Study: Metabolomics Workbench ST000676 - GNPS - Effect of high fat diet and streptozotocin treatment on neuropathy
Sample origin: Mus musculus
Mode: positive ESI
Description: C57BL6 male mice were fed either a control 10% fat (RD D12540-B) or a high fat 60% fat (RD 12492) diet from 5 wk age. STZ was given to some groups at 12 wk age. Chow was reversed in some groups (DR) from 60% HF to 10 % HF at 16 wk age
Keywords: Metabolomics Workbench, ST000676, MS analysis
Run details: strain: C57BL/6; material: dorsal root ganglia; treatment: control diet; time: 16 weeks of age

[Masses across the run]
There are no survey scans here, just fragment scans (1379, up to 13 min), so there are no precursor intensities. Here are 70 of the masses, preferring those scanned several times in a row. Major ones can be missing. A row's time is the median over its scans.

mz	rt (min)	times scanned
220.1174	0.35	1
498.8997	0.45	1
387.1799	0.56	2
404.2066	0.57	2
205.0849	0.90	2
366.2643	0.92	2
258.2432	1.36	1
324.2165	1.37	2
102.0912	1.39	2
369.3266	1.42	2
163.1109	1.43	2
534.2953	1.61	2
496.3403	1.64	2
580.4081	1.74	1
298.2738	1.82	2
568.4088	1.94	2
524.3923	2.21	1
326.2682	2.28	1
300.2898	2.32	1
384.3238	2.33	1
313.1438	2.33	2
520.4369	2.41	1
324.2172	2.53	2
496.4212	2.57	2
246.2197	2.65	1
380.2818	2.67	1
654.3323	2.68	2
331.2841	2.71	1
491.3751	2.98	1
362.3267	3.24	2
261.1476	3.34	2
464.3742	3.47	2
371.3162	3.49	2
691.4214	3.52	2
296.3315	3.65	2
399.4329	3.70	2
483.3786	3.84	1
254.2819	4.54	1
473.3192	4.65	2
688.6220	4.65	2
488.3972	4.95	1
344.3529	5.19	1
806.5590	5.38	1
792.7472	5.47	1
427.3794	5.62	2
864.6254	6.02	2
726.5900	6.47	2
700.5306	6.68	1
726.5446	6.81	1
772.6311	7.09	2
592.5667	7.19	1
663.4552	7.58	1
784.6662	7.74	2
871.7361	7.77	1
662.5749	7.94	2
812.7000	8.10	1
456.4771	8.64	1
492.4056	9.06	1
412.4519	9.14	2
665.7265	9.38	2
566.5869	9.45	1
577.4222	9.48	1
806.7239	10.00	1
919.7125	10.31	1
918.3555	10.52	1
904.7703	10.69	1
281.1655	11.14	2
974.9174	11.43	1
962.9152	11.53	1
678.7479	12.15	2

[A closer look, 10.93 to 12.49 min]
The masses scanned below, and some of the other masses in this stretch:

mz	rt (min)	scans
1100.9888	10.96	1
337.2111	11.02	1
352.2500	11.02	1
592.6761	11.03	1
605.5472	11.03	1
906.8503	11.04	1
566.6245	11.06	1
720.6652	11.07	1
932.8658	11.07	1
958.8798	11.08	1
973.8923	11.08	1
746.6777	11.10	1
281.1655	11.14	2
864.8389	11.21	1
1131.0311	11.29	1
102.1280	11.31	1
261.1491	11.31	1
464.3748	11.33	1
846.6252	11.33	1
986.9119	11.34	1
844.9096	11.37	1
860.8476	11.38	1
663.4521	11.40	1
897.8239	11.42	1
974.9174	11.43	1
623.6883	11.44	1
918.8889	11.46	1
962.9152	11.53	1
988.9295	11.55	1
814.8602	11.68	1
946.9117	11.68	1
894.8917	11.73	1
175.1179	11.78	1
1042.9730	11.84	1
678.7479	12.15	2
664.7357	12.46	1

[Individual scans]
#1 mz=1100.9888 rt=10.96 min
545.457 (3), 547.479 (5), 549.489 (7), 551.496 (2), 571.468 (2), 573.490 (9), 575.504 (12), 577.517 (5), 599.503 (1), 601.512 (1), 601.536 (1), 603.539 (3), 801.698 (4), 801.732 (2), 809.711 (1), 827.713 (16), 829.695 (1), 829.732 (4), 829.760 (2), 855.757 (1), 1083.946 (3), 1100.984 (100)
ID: Ion formula probably C69H130NO8+.

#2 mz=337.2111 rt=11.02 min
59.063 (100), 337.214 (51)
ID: Ion formula probably C18H29N2O4+. Some main peaks are unassigned, so the spectrum may be mixed.

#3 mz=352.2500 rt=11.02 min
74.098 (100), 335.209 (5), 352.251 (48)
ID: The ion is C20H34NO4+. A better scan would help confirm this.

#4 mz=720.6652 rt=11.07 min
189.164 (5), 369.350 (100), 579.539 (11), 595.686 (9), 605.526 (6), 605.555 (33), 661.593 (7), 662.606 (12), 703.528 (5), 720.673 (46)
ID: The ion is C49H86NO2+.
Fragment ions: m/z 189.164 C14H21+; m/z 369.350 C27H45+; m/z 579.539 C40H69NO+•; m/z 605.526 C42H69O2+; m/z 605.555 C42H71NO+•; m/z 661.593 C46H77O2+

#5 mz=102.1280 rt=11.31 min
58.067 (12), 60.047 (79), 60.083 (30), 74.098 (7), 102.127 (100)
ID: Ion formula probably C6H16N+. Some main peaks are unassigned, so the spectrum may be mixed.

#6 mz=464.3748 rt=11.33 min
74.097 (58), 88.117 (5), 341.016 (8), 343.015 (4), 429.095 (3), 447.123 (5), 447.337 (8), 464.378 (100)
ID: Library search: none. Candidate ion formulas, none certain: C28H50NO4+ 0.27. Fragments with one fitting formula: 74.097 C4H12N+.

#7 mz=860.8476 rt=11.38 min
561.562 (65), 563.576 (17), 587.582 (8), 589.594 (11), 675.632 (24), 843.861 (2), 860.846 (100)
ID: Ion formula probably C56H110NO4+.
Fragment ions: m/z 561.562 C38H73O2+; m/z 563.576 C38H75O2+; m/z 589.594 C40H77O2+; m/z 675.632 C44H83O4+; m/z 860.846 precursor

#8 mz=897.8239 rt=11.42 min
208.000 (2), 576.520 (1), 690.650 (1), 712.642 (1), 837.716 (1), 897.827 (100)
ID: Ion formula probably C57H110NaO5+. Another ion of the same compound would help confirm this.

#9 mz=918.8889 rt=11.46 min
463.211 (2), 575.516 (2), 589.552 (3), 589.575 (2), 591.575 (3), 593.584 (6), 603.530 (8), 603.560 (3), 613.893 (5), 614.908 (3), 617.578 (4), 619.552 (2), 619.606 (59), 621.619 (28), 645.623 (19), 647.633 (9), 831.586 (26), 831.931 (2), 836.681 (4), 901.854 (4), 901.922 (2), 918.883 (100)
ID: Ion formula probably C59H116NO5+. A better scan would help confirm this.

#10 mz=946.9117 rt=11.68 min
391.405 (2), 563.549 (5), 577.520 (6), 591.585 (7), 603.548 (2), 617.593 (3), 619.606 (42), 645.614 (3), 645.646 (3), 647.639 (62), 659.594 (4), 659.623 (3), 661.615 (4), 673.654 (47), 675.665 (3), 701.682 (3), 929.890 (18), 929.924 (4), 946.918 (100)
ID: Ion formula probably C61H120NO5+. A better scan would help confirm this.

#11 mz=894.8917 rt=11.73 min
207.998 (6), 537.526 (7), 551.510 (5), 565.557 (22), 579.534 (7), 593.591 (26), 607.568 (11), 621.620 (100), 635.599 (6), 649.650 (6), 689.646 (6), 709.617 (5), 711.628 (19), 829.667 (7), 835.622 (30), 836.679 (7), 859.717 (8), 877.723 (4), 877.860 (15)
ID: Ion formula probably C57H116NO5+.
Fragment ions: m/z 537.526 C35H69O3+; m/z 565.557 C37H73O3+; m/z 621.620 C41H81O3+; m/z 649.650 C43H85O3+; m/z 877.860 C57H113O5+

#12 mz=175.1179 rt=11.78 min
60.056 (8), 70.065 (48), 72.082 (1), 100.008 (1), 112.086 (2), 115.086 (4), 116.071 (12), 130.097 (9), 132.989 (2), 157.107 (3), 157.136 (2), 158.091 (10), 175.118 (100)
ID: [M+H]+ of C6H14N4O2; a weak lead is Arginine, NC(N)=NCCCC(N)C(=O)O or something close to it. Likely class: Carboxylic acids and derivatives.
Fragment ions: m/z 70.065 C4H8N+; m/z 112.086 C5H10N3+; m/z 115.086 C5H11N2O+; m/z 116.071 C5H10NO2+; m/z 130.097 C5H12N3O+; m/z 175.118 precursor
Candidates for C6H14N4O2 [M+H]+, with the chance of each: Arginine, NC(N)=NCCCC(N)C(=O)O: 0.44; not listed: 0.56

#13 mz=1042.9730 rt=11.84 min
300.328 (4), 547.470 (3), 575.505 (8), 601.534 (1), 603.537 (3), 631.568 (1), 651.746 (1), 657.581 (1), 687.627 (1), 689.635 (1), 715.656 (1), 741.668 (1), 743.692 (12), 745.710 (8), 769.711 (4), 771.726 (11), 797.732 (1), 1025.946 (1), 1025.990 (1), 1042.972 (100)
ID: The ion is C67H128NO6+. Likely class: Glycerolipids.
Fragment ions: m/z 575.505 C37H67O4+; m/z 603.537 C39H71O4+; m/z 631.568 C41H75O4+; m/z 657.581 C43H77O4+; m/z 687.627 C45H83O4+; m/z 715.656 C47H87O4+; m/z 743.692 C49H91O4+; m/z 745.710 C49H93O4+; m/z 771.726 C51H95O4+; m/z 797.732 C53H97O4+; m/z 1025.946 C67H125O6+; m/z 1042.972 precursor

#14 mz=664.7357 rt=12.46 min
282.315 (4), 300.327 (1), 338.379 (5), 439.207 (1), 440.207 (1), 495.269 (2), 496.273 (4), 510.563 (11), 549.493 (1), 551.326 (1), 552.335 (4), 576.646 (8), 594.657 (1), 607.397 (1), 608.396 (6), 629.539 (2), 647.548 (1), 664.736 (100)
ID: Ion formula probably C45H94NO+.
Fragment ions: m/z 282.315 C19H40N+; m/z 300.327 C19H42NO+; m/z 338.379 C23H48N+; m/z 510.563 C34H72NO+; m/z 576.646 C40H82N+; m/z 594.657 C40H84NO+; m/z 664.736 precursor

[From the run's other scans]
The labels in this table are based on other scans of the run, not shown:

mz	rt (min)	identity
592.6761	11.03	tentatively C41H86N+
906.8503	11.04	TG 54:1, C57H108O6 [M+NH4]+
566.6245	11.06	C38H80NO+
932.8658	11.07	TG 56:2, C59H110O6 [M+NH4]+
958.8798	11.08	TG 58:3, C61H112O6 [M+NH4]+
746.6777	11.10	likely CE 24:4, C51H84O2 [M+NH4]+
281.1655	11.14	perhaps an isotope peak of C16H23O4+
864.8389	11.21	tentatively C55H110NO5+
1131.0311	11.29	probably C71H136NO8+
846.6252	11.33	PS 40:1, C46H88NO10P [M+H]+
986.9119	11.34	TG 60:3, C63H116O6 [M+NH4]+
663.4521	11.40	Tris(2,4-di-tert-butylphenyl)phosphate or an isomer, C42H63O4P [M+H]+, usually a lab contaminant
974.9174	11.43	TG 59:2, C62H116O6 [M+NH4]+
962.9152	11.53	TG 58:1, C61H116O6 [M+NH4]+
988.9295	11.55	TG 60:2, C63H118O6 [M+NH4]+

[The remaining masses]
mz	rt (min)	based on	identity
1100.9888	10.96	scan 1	tentatively C69H130NO8+
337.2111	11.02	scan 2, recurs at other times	tentatively C18H29N2O4+ (the spectrum may be mixed) (perhaps background, or a peak's tail)
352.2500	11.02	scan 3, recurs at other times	probably C20H34NO4+ (perhaps background, or a peak's tail)
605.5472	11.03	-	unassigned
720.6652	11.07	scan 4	C49H86NO2+
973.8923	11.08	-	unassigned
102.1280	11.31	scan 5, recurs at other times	tentatively C6H16N+ (the spectrum may be mixed) (perhaps background, or a peak's tail)
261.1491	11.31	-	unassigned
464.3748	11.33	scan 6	unassigned
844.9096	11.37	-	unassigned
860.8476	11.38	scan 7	tentatively C56H110NO4+
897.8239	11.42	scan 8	tentatively C57H110NaO5+
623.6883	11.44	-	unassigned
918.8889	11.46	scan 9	tentatively C59H116NO5+
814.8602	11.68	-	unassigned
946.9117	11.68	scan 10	tentatively C61H120NO5+
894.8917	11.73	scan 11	tentatively C57H116NO5+
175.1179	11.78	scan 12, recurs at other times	tentatively Arginine or an isomer, C6H14N4O2 [M+H]+ (perhaps background, or a peak's tail)
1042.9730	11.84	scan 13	C67H128NO6+
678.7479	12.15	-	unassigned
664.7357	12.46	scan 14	tentatively C45H94NO+